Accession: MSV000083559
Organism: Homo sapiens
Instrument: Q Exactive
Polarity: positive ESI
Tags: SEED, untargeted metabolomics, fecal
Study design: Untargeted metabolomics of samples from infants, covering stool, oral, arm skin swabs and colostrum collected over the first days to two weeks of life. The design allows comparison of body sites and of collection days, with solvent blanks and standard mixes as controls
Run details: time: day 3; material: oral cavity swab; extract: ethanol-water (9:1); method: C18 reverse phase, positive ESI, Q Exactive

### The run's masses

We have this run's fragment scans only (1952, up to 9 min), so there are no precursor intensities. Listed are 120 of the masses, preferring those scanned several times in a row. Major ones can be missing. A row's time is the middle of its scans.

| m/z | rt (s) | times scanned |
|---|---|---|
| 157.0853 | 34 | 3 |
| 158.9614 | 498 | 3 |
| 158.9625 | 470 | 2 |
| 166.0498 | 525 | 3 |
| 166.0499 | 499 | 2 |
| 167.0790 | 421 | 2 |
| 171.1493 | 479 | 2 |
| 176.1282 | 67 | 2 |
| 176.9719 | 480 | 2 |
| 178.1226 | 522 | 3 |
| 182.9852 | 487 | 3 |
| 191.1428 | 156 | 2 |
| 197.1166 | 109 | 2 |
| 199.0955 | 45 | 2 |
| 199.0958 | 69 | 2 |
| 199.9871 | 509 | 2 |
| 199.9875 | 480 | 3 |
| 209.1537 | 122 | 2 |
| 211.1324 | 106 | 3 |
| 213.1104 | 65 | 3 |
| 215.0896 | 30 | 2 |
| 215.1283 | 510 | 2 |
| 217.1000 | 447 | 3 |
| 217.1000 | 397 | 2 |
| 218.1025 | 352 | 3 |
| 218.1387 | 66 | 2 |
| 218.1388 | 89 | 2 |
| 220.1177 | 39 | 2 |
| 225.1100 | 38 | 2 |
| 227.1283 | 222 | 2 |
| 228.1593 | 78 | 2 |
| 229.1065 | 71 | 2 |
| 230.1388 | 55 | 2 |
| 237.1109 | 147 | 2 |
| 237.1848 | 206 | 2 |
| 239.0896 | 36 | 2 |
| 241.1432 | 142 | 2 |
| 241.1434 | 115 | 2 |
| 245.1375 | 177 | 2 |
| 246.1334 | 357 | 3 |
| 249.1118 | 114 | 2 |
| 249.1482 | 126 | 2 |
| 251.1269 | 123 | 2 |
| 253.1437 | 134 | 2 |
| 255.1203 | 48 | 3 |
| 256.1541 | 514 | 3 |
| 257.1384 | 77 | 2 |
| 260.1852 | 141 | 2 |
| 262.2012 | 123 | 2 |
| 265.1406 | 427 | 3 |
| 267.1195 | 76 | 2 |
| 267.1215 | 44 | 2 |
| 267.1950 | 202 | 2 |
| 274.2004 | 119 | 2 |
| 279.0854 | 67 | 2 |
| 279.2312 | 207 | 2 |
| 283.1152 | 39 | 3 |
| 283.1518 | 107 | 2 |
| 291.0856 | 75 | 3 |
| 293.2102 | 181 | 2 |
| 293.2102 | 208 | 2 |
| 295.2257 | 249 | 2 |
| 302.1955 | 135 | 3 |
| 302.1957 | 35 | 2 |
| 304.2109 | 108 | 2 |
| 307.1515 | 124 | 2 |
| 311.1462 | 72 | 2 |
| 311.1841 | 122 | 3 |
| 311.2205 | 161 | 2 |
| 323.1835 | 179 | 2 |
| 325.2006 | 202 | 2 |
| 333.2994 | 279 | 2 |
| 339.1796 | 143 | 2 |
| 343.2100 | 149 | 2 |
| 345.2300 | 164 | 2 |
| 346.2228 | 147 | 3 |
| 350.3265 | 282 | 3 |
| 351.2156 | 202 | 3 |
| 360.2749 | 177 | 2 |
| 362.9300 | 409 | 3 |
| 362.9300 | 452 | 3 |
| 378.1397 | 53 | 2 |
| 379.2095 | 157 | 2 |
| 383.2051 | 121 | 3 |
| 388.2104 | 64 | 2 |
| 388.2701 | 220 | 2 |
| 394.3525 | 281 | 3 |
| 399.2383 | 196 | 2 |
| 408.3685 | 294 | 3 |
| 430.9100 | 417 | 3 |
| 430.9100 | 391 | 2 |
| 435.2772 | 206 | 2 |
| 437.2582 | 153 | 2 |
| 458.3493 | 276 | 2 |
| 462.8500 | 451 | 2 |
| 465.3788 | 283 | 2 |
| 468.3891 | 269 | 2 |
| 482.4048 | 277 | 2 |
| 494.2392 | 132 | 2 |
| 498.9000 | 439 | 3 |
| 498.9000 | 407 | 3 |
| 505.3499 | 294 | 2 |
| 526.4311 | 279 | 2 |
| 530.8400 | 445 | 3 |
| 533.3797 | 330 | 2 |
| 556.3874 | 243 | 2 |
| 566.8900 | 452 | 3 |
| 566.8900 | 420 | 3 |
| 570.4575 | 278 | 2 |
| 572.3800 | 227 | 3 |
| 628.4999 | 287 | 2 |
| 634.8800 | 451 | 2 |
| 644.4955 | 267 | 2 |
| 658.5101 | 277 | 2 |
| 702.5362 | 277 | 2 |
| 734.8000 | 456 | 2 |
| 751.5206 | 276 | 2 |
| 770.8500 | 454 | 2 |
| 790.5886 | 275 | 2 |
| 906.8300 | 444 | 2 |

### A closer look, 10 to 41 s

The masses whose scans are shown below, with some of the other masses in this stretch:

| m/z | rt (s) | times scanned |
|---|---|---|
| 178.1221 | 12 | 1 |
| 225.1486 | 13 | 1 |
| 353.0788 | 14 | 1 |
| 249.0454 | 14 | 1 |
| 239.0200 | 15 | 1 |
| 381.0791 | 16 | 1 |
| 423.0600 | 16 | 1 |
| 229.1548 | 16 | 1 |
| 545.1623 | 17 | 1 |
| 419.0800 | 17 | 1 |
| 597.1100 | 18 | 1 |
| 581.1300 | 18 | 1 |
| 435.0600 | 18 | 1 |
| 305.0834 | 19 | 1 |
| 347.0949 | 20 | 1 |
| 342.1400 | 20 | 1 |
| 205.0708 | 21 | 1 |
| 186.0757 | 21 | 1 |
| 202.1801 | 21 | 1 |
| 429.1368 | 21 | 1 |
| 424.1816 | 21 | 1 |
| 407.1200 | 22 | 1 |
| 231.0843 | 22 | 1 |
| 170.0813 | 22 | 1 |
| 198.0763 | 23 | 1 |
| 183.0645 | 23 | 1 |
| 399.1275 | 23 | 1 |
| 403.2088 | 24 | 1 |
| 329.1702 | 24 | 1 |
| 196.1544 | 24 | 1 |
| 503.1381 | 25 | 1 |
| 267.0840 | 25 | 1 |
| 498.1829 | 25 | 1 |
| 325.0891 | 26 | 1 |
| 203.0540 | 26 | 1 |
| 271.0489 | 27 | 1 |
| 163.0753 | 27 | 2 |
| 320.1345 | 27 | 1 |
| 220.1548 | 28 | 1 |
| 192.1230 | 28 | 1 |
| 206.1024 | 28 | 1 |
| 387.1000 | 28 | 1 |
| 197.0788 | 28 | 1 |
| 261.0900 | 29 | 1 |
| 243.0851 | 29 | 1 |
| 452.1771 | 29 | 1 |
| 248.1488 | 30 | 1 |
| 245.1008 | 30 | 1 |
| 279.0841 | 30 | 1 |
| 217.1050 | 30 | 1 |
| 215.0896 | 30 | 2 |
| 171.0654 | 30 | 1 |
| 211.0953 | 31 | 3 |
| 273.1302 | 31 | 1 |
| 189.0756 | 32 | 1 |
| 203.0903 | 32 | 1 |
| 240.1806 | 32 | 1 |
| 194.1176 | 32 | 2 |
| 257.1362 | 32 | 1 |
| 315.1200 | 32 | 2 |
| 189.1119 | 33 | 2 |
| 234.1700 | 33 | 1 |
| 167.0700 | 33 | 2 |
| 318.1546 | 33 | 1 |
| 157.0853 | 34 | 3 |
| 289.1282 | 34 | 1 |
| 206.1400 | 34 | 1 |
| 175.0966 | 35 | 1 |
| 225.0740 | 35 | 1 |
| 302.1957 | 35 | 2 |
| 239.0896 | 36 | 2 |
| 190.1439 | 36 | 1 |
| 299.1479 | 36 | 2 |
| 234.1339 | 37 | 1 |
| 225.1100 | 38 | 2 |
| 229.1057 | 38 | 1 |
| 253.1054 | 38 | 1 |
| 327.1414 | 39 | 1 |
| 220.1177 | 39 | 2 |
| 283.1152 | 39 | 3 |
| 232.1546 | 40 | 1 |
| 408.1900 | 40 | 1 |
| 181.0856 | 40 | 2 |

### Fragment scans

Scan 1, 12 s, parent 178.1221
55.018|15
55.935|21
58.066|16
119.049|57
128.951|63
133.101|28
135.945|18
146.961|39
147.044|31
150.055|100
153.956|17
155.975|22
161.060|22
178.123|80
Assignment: Ion C11H16NO+, likely [M+H]+ of C11H15NO; structure open. Much of the strong signal is not assigned to this ion.

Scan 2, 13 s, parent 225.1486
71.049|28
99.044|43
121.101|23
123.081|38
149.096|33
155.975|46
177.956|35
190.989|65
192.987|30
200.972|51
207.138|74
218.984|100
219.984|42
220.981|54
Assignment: The ion is C13H21O3+. A better scan would help confirm this.

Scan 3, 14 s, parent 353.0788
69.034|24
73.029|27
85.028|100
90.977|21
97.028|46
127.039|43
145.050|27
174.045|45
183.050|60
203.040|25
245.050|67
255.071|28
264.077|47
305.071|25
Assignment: Tentative composition C18H18KO5+. Another ion of the same compound would help confirm this.

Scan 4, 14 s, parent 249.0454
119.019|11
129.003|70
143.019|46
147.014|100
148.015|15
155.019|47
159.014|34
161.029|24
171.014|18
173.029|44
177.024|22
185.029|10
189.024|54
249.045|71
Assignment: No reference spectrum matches. Candidate ion formulas, none certain: C12H7F2N2O2+, score 0.59. Top candidate: [M+H]+ of C12H6F2N2O2. Neutral losses: C2H4O2 to 189.024.

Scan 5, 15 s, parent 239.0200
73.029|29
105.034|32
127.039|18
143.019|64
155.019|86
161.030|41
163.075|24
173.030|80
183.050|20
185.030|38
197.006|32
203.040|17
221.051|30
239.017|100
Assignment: Likely calcium adduct ion: CaC13H11S+.

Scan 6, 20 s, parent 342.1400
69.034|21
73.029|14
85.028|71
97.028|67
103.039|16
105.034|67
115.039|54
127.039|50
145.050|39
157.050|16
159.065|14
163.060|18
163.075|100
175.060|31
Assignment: Ion C12H24NO10+, likely [M+NH4]+ of C12H20O10; structure open.
Annotated peaks:
  69.034 C4H5O+
  73.029 C3H5O2+
  85.028 C4H5O2+
  97.028 C5H5O2+
  103.039 C4H7O3+
  105.034 C7H5O+
  115.039 C5H7O3+
  127.039 C6H7O3+
  145.050 C6H9O4+
  157.050 C7H9O4+
  159.065 C7H11O4+
  163.060 C6H11O5+
  163.075 C10H11O2+
  175.060 C7H11O5+

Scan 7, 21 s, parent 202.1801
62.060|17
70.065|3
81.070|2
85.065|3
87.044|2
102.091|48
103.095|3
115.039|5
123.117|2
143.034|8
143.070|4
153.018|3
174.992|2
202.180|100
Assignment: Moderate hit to 4-Hydroxy-1-(2-hydroxyethyl)-2,2,6,6-tetramethylpiperidine, CC1(C)CC(O)CC(C)(C)N1CCO; C11H23NO2 as [M+H]+. The formula is firmer than the structure.
Annotated peaks:
  62.060 C2H8NO+
  81.070 C6H9+
  85.065 C5H9O+
  102.091 C5H12NO+
  123.117 C9H15+
  202.180 precursor

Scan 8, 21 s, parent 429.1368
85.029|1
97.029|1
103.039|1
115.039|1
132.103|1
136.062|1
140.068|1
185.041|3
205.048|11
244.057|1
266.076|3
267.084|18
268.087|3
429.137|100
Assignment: [M+Na]+ of C17H26O11; a weak lead is COc1cc(C(O)C(O)CO)cc(OC)c1OC1OC(CO)C(O)C(O)C1O or something close to it.
Annotated peaks:
  85.029 C4H5O2+
  97.029 C5H5O2+
  103.039 C4H7O3+
  115.039 C5H7O3+
  185.041 C6H10NaO5+
  205.048 C9H10NaO4+
  267.084 C11H16NaO6+
  429.137 precursor

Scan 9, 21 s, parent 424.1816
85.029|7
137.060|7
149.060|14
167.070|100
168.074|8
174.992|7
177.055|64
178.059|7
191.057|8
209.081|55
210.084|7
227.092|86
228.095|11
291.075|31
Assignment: Appears at about the same time as scan 8, and together they fit one molecule, C17H26O11, as [M+Na]+ there and [M+NH4]+ here. The ion is then C17H30NO11+.
Annotated peaks:
  85.029 C4H5O2+
  137.060 C8H9O2+
  149.060 C9H9O2+
  167.070 C9H11O3+
  177.055 C10H9O3+
  191.057 C7H11O6+
  209.081 C11H13O4+
  227.092 C11H15O5+

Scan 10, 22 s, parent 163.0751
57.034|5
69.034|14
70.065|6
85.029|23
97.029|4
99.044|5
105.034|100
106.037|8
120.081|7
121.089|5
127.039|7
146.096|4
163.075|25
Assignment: Ion C10H11O2+, likely [M+H]+ of C10H10O2; structure open.
Annotated peaks:
  57.034 C3H5O+
  69.034 C4H5O+ (C6H6O lost)
  85.029 C4H5O2+ (C6H6 lost)
  97.029 C5H5O2+ (C5H6 lost)
  99.044 C5H7O2+ (C5H4 lost)
  105.034 C7H5O+ (C3H6O lost)
  163.075 precursor
Candidates for C10H10O2 [M+H]+, with the chance of each:
  Benzoylacetone, CC(=O)CC(=O)c1ccccc1, p=17%
  Allyl benzoate, C=CCOC(=O)c1ccccc1, p=17%
  1-phenyl-2,6-dioxabicyclo[3.1.0]hexane, c1ccc(C23OCCC2O3)cc1, p=11%
  3-hydroxy-1-phenylbut-3-en-1-one, C=C(O)CC(=O)c1ccccc1, p=7%
  none of these, p=48%

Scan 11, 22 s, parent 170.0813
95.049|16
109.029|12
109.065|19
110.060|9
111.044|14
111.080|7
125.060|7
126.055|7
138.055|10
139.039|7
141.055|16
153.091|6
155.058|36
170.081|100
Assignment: The ion is C8H12NO3+.
Annotated peaks:
  95.049 C6H7O+ (C2H5NO2 lost)
  109.029 C6H5O2+ (C2H7NO lost)
  109.065 C7H9O+ (CH3NO2 lost)
  110.060 C6H8NO+ (C2H4O2 lost)
  111.044 C6H7O2+ (C2H5NO lost)
  111.080 C7H11O+ (CHNO2 lost)
  125.060 C7H9O2+ (CH3NO lost)
  126.055 C6H8NO2+ (C2H4O lost)
  138.055 C7H8NO2+ (CH4O lost)
  139.039 C7H7O3+ (CH5N lost)
  141.055 C7H9O3+ (CH3N lost)
  170.081 precursor

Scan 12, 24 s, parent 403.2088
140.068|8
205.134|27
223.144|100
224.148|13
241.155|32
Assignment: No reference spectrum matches. No formula scored well. Neutral losses: C6H10O5 to 241.155, C6H12O6 to 223.144.

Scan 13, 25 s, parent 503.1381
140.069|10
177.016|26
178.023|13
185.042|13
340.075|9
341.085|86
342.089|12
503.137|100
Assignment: Ion C19H28NaO14+, likely [M+Na]+ of C19H28O14; structure open.
Annotated peaks:
  177.016 C7H6NaO4+
  185.042 C6H10NaO5+
  341.085 C13H18NaO9+
  503.137 precursor
Candidates for C19H28O14 [M+Na]+, with the chance of each:
  COc1cc(O)cc(OC2OC(CO)C(O)C(O)C2O)c1OC1OC(CO)C(O)C(O)C1O (in silico), p=11%
  COc1c(OC2OC(CO)C(O)C(O)C2O)ccc(OC2OC(CO)C(O)C(O)C2O)c1O (in silico), p=4%
  COc1cc(OC2OC(CO)C(O)C(O)C2O)cc(O)c1OC1OC(CO)C(O)C(O)C1O (in silico), p=4%
  none of these, p=81%

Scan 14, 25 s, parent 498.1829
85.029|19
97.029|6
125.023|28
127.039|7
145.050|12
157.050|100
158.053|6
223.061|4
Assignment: Appears at about the same time as scan 13, and the two masses fit one molecule, C19H28O14, as [M+Na]+ there and [M+NH4]+ here. That would make the ion C19H32NO14+.
Annotated peaks:
  85.029 C4H5O2+
  97.029 C5H5O2+
  127.039 C6H7O3+
  145.050 C6H9O4+
  157.050 C7H9O4+
  223.061 C11H11O5+

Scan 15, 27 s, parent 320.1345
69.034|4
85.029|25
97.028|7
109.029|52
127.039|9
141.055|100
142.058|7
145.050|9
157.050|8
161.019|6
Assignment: Ion C13H22NO8+, likely [M+NH4]+ of C13H18O8; structure open.
Annotated peaks:
  69.034 C4H5O+
  85.029 C4H5O2+
  97.028 C5H5O2+
  109.029 C6H5O2+
  127.039 C6H7O3+
  141.055 C7H9O3+
  145.050 C6H9O4+
  157.050 C7H9O4+
Candidates for C13H18O8 [M+NH4]+, with the chance of each:
  Methoxybenzenediol + O-Hex, COc1cc(O)ccc1OC1OC(CO)C(O)C(O)C1O, p=26%
  COc1cc(O)cc(OC2OC(CO)C(O)C(O)C2O)c1, p=13%
  Tachioside, COc1cc(OC2OC(CO)C(O)C(O)C2O)ccc1O, p=12%
  COc1ccc(O)c(OC2OC(CO)C(O)C(O)C2O)c1, p=7%
  COc1c(O)cccc1OC1OC(CO)C(O)C(O)C1O, p=6%
  none of these, p=36%

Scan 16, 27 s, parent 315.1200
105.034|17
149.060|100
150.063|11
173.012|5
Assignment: Tentative composition C18H19O5+. A better scan would help confirm this.
Annotated peaks:
  105.034 C7H5O+
  149.060 C9H9O2+
Candidates for C18H18O5 [M+H]+, with the chance of each:
  Diethylene glycol dibenzoate, O=C(OCCOCCOC(=O)c1ccccc1)c1ccccc1, p=27%
  none of these, p=73%

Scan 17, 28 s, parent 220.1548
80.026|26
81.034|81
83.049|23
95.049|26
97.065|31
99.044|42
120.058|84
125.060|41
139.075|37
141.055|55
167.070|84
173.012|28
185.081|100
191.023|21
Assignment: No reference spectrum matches. No formula scored well.

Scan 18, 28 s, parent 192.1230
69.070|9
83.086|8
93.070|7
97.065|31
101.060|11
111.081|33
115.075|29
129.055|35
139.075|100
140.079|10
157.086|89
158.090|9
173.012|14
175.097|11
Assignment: Ion C8H18NO4+, likely [M+NH4]+ of C8H14O4; structure open.
Annotated peaks:
  69.070 C5H9+
  83.086 C6H11+
  93.070 C7H9+
  97.065 C6H9O+
  101.060 C5H9O2+ (C3H9NO2 lost)
  111.081 C7H11O+
  115.075 C6H11O2+ (C2H7NO2 lost)
  129.055 C6H9O3+
  139.075 C8H11O2+ (2 H2O + NH3 lost)
  157.086 C8H13O3+ (H2O + NH3 lost)
  175.097 C8H15O4+ (NH3 lost)

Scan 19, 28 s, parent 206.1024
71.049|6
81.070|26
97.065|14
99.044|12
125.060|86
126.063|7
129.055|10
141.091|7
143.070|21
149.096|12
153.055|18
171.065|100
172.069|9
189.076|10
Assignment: Ion C8H16NO5+, likely [M+NH4]+ of C8H12O5; structure open.
Annotated peaks:
  71.049 C4H7O+
  81.070 C6H9+
  97.065 C6H9O+
  99.044 C5H7O2+
  125.060 C7H9O2+
  129.055 C6H9O3+ (C2H7NO2 lost)
  143.070 C7H11O3+ (CH5NO2 lost)
  153.055 C8H9O3+ (2 H2O + NH3 lost)
  171.065 C8H11O4+ (H2O + NH3 lost)
  189.076 C8H13O5+ (NH3 lost)

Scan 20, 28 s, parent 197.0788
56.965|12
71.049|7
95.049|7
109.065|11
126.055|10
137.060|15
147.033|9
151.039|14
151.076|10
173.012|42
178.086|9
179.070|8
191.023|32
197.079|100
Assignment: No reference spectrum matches. No formula scored well.

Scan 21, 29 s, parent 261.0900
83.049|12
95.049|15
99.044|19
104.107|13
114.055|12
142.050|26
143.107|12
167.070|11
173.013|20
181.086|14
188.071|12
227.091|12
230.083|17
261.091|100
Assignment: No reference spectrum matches. No formula scored well. Fragments with one fitting formula: 142.050 C6H8NO3+, 114.055 C5H8NO2+, 104.107 C5H14NO+. Commonly read as 104.107 (choline), though other structures fit.

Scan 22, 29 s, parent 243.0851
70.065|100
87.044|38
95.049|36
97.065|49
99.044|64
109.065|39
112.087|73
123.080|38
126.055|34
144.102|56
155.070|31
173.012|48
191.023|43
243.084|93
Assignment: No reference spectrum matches. No formula scored well. Fragments with one fitting formula: 87.044 C4H7O2+, 70.065 C4H8N+. Commonly read as 70.065 (proline immonium), though other structures fit.

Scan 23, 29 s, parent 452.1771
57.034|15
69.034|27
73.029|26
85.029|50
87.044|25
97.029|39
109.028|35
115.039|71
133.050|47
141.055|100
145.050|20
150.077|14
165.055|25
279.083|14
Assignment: [M+NH4]+ of C18H26O12; a weak lead is COc1cc(OC2OC(COC3OCC(O)(CO)C3O)C(O)C(O)C2O)ccc1O or something close to it.
Annotated peaks:
  57.034 C3H5O+
  69.034 C4H5O+
  73.029 C3H5O2+
  85.029 C4H5O2+
  87.044 C4H7O2+
  97.029 C5H5O2+
  109.028 C6H5O2+
  115.039 C5H7O3+
  133.050 C5H9O4+
  141.055 C7H9O3+
  145.050 C6H9O4+
  150.077 C5H12NO4+
  165.055 C9H9O3+
Candidates for C18H26O12 [M+NH4]+, with the chance of each:
  COc1cc(OC2OC(COC3OCC(O)(CO)C3O)C(O)C(O)C2O)ccc1O, p=32%
  COc1cc(OC2OC(CO)C(O)C(O)C2OC2OCC(O)(CO)C2O)ccc1O, p=5%
  none of these, p=63%

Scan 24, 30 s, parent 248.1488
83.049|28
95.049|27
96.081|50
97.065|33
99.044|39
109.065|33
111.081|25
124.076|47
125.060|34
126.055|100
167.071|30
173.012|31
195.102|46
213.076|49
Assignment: Likely the lipid CAR 4:0;O (C11H21NO5, [M+H]+). A better scan would help confirm this.
Annotated peaks:
  83.049 C5H7O+
  95.049 C6H7O+
  96.081 C6H10N+
  97.065 C6H9O+
  99.044 C5H7O2+
  109.065 C7H9O+
  111.081 C7H11O+
  124.076 C7H10NO+
  125.060 C7H9O2+
  126.055 C6H8NO2+
  167.071 C9H11O3+
  195.102 C11H15O3+ (2 H2O + NH3 lost)

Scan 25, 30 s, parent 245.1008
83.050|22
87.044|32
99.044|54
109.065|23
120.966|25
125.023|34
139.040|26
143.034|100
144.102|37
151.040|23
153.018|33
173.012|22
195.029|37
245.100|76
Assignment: Ion C9H18NaO6+, likely [M+Na]+ of C9H18O6; structure open. A better scan would help confirm this.
Annotated peaks:
  83.050 C5H7O+
  87.044 C4H7O2+
  99.044 C5H7O2+
  109.065 C7H9O+
  125.023 C6H5O3+
  139.040 C7H7O3+
  143.034 C6H7O4+
  245.100 precursor

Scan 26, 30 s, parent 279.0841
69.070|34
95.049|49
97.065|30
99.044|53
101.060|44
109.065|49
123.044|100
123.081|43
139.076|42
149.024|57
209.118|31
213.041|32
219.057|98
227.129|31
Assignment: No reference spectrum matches. No formula scored well. Fragments with one fitting formula: 69.070 C5H9+.

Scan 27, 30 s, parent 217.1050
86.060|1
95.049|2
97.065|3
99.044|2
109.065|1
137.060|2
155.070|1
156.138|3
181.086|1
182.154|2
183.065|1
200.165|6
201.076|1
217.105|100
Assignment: Tentative composition C10H17O5+. Another ion of the same compound would help confirm this.
Annotated peaks:
  95.049 C6H7O+
  97.065 C6H9O+
  99.044 C5H7O2+
  109.065 C7H9O+
  137.060 C8H9O2+
  155.070 C8H11O3+ (C2H6O2 lost)
  181.086 C10H13O3+ (2 H2O lost)
  183.065 C9H11O4+
  201.076 C9H13O5+ (CH4 lost)
  217.105 precursor

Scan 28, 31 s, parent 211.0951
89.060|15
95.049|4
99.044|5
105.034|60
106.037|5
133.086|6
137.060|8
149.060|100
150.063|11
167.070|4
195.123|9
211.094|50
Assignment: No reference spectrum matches. Candidate ion formulas, none certain: C11H15O4+, score 0.77. Top candidate: [M+H]+ of C11H14O4. If C11H15O4+: assigned product ions: 167.070 C9H11O3+, 149.060 C9H9O2+, 137.060 C8H9O2+, 105.034 C7H5O+, 99.044 C5H7O2+, 95.049 C6H7O+, 89.060 C4H9O2+.

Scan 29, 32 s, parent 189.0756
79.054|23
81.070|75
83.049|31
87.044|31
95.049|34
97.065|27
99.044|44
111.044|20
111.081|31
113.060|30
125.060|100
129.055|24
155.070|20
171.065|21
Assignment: Elutes with scan 19, and together they fit one molecule, C8H12O5, as [M+NH4]+ there and [M+H]+ here. So this ion is probably C8H13O5+.
Annotated peaks:
  79.054 C6H7+
  81.070 C6H9+
  83.049 C5H7O+
  87.044 C4H7O2+
  95.049 C6H7O+ (C2H6O4 lost)
  97.065 C6H9O+ (C2H4O4 lost)
  99.044 C5H7O2+ (C3H6O3 lost)
  111.044 C6H7O2+ (C2H6O3 lost)
  111.081 C7H11O+ (CH2O4 lost)
  113.060 C6H9O2+ (C2H4O3 lost)
  125.060 C7H9O2+ (CH2O2 + H2O lost)
  129.055 C6H9O3+ (C2H4O2 lost)
  171.065 C8H11O4+ (H2O lost)

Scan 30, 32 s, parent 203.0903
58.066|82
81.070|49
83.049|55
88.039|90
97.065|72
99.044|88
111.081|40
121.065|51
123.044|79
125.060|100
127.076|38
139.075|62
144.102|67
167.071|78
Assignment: The ion is C9H15O5+. A better scan would help confirm this.
Annotated peaks:
  81.070 C6H9+
  83.049 C5H7O+
  97.065 C6H9O+
  99.044 C5H7O2+
  111.081 C7H11O+ (C2H4O4 lost)
  121.065 C8H9O+
  123.044 C7H7O2+
  125.060 C7H9O2+ (C2H6O3 lost)
  127.076 C7H11O2+ (C2H4O3 lost)
  139.075 C8H11O2+ (CH2O2 + H2O lost)
  167.071 C9H11O3+ (2 H2O lost)

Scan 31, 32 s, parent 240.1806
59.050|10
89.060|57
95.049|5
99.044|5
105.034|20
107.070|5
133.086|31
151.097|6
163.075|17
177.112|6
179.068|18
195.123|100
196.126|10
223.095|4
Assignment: [M+NH4]+ of C10H22O5; best candidate, uncertain: 3,6,9,12-Tetraoxatetradecan-1-ol, CCOCCOCCOCCOCCO. Likely class: Organooxygen compounds.
Annotated peaks:
  59.050 C3H7O+
  89.060 C4H9O2+
  95.049 C6H7O+
  99.044 C5H7O2+
  107.070 C4H11O3+
  151.097 C6H15O4+ (C4H11NO lost)
  177.112 C8H17O4+
  195.123 C8H19O5+ (C2H7N lost)
Candidates for C10H22O5 [M+NH4]+, with the chance of each:
  3,6,9,12-Tetraoxatetradecan-1-ol, CCOCCOCCOCCOCCO, p=70%
  none of these, p=30%

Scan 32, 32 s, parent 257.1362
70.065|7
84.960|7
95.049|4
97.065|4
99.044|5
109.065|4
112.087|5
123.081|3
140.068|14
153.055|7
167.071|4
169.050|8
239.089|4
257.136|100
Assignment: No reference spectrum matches. No formula scored well. Fragments with one fitting formula: 70.065 C4H8N+. Commonly read as 70.065 (proline immonium), though other structures fit.

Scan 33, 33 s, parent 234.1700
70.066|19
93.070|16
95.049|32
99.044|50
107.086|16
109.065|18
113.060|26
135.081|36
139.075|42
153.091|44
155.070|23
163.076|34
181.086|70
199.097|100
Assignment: Ion C11H24NO4+, likely [M+NH4]+ of C11H20O4; structure open. A better scan would help confirm this.
Annotated peaks:
  93.070 C7H9+
  95.049 C6H7O+
  99.044 C5H7O2+
  107.086 C8H11+
  109.065 C7H9O+
  113.060 C6H9O2+
  139.075 C8H11O2+
  153.091 C9H13O2+

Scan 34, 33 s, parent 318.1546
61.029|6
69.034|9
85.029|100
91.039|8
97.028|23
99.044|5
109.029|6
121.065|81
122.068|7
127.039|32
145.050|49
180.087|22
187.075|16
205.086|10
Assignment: The ion is C14H24NO7+.
Annotated peaks:
  61.029 C2H5O2+
  69.034 C4H5O+
  85.029 C4H5O2+
  91.039 C3H7O3+
  97.028 C5H5O2+
  99.044 C5H7O2+
  109.029 C6H5O2+
  121.065 C8H9O+
  127.039 C6H7O3+
  145.050 C6H9O4+
  180.087 C6H14NO5+
  187.075 C12H11O2+
  205.086 C12H13O3+

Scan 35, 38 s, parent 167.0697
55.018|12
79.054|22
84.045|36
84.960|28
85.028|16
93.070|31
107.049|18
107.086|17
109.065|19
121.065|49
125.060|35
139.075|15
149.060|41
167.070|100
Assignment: The ion is C9H11O3+.
Annotated peaks:
  55.018 C3H3O+
  79.054 C6H7+ (C3H4O3 lost)
  85.028 C4H5O2+ (C5H6O lost)
  93.070 C7H9+ (C2H2O3 lost)
  107.049 C7H7O+ (C2H4O2 lost)
  109.065 C7H9O+ (C2H2O2 lost)
  121.065 C8H9O+ (CH2O2 lost)
  125.060 C7H9O2+ (C2H2O lost)
  139.075 C8H11O2+ (CO lost)
  149.060 C9H9O2+ (H2O lost)
  167.070 precursor

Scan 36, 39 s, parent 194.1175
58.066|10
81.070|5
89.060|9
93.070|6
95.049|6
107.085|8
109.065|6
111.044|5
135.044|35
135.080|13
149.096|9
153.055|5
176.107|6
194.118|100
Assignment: The ion is C11H16NO2+.
Annotated peaks:
  58.066 C3H8N+
  81.070 C6H9+
  93.070 C7H9+
  95.049 C6H7O+ (C5H9NO lost)
  107.085 C8H11+ (C3H5NO2 lost)
  109.065 C7H9O+ (C4H7NO lost)
  111.044 C6H7O2+ (C5H9N lost)
  135.044 C8H7O2+ (C3H9N lost)
  176.107 C11H14NO+ (H2O lost)
  194.118 precursor

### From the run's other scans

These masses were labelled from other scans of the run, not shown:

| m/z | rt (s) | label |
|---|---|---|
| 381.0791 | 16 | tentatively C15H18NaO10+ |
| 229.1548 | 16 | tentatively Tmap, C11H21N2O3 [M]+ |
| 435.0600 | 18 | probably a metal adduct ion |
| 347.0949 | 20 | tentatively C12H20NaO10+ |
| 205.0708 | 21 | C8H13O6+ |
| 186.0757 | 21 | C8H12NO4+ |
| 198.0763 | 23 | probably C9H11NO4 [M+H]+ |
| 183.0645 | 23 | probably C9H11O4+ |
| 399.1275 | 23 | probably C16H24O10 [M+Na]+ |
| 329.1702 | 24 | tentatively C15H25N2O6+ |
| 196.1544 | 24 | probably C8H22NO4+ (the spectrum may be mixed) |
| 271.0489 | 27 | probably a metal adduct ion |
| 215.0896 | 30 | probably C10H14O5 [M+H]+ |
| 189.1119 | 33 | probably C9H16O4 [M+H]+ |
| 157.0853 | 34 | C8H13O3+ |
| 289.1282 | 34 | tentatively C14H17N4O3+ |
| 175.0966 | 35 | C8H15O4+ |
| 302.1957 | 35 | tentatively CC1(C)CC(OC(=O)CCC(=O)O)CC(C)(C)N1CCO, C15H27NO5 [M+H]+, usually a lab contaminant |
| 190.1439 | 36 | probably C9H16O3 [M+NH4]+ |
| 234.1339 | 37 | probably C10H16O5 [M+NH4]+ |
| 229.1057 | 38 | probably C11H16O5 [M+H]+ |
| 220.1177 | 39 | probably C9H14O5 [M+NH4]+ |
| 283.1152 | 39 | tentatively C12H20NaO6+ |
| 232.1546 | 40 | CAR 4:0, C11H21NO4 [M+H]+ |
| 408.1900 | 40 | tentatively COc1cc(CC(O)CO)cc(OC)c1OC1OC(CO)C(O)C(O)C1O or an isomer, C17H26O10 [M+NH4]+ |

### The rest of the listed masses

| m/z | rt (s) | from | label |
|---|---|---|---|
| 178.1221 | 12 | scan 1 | probably C11H15NO [M+H]+ (the spectrum may be mixed) |
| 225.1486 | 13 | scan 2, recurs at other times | probably C13H21O3+ (perhaps background, or a peak's tail) |
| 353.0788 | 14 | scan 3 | tentatively C18H18KO5+ |
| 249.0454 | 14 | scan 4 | unknown |
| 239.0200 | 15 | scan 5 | probably a calcium adduct ion |
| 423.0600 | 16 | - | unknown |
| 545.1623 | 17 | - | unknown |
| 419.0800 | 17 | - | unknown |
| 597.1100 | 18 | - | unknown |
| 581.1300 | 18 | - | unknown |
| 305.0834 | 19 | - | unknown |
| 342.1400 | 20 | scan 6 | probably C12H20O10 [M+NH4]+ |
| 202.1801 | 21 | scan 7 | tentatively 4-Hydroxy-1-(2-hydroxyethyl)-2,2,6,6-tetramethylpiperidine or an isomer, C11H23NO2 [M+H]+, usually a lab contaminant |
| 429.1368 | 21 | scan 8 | tentatively COc1cc(C(O)C(O)CO)cc(OC)c1OC1OC(CO)C(O)C(O)C1O or an isomer, C17H26O11 [M+Na]+ |
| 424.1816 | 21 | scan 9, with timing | probably [M+NH4]+ of the molecule that gives 429.1368 (C17H26O11) |
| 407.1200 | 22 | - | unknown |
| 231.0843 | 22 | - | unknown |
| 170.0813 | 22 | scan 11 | C8H12NO3+ |
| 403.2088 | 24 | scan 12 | unknown |
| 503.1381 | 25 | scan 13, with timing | probably [M+Na]+ of the molecule that gives 498.1829 (C19H28O14) |
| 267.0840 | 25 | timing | probably [M+2Na-H]+ of the molecule that gives 245.1008 (C9H18O6) |
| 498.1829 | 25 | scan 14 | probably C19H28O14 [M+NH4]+ |
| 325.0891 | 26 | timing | probably [M+Na]+ of the molecule that gives 320.1345 (C13H18O8) |
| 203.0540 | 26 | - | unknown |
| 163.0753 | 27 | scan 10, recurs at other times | probably C10H10O2 [M+H]+ (perhaps background, or a peak's tail) |
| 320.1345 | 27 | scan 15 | probably C13H18O8 [M+NH4]+ |
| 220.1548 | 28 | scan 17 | unknown |
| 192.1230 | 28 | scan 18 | probably C8H14O4 [M+NH4]+ |
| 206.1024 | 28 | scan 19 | probably C8H12O5 [M+NH4]+ |
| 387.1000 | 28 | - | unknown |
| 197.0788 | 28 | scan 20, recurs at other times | unknown (perhaps background, or a peak's tail) |
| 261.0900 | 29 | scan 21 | unknown |
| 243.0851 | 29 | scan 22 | unknown |
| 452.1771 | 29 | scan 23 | tentatively COc1cc(OC2OC(COC3OCC(O)(CO)C3O)C(O)C(O)C2O)ccc1O or an isomer, C18H26O12 [M+NH4]+ |
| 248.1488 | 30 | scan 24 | likely CAR 4:0;O, C11H21NO5 [M+H]+ |
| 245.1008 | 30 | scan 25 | probably C9H18O6 [M+Na]+ |
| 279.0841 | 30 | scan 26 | unknown |
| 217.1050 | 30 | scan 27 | tentatively C10H17O5+ |
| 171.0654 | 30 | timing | probably [M+H-H2O]+ of the molecule that gives 206.1024 (C8H12O5) |
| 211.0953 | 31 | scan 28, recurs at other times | unknown (perhaps background, or a peak's tail) |
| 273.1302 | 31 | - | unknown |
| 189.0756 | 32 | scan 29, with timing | probably [M+H]+ of the molecule that gives 206.1024 (C8H12O5) |
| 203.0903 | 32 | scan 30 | probably C9H15O5+ |
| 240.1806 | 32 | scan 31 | tentatively 3,6,9,12-Tetraoxatetradecan-1-ol, C10H22O5 [M+NH4]+, usually a lab contaminant |
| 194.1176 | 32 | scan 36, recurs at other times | C11H16NO2+ (perhaps background, or a peak's tail) |
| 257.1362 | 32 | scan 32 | unknown |
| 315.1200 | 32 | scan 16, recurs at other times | tentatively C18H19O5+ (perhaps background, or a peak's tail) |
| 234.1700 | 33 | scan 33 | probably C11H20O4 [M+NH4]+ |
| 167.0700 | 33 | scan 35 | C9H11O3+ |
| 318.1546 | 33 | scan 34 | C14H24NO7+ |
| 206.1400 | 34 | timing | probably [M+NH4]+ of the molecule that gives 189.1119 (C9H16O4) |
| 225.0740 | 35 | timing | probably [M+Na]+ of the molecule that gives 220.1177 (C9H14O5) |
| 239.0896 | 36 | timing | probably [M+Na]+ of the molecule that gives 234.1339 (C10H16O5) |
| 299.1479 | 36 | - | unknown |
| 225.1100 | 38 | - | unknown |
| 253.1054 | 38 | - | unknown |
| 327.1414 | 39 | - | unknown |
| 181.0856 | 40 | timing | probably [M+H-2H2O]+ of the molecule that gives 234.1339 (C10H16O5) |

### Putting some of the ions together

- At 21 s, 2 masses probably come from one molecule, tentatively COc1cc(C(O)C(O)CO)cc(OC)c1OC1OC(CO)C(O)C(O)C1O or an isomer (C17H26O11): 429.1368 [M+Na]+ and 424.1816 [M+NH4]+.
- At 25 s, 2 masses probably come from one molecule, C19H28O14: 498.1829 [M+NH4]+ and 503.1381 [M+Na]+.
- At 27 s, 2 masses probably come from one molecule, C13H18O8: 320.1345 [M+NH4]+ and 325.0891 [M+Na]+.
- At 28 s, 3 masses probably come from one molecule, C8H12O5: 206.1024 [M+NH4]+, 189.0756 [M+H]+ and 171.0654 [M+H-H2O]+.
- At 30 s, 2 masses probably come from one molecule, C9H18O6: 245.1008 [M+Na]+ and 267.0840 [M+2Na-H]+.
- At 33 s, 2 masses probably come from one molecule, C9H16O4: 189.1119 [M+H]+ and 206.1400 [M+NH4]+.
- At 37 s, 3 masses probably come from one molecule, C10H16O5: 234.1339 [M+NH4]+, 239.0896 [M+Na]+ and 181.0856 [M+H-2H2O]+.
- At 39 s, 2 masses probably come from one molecule, C9H14O5: 220.1177 [M+NH4]+ and 225.0740 [M+Na]+.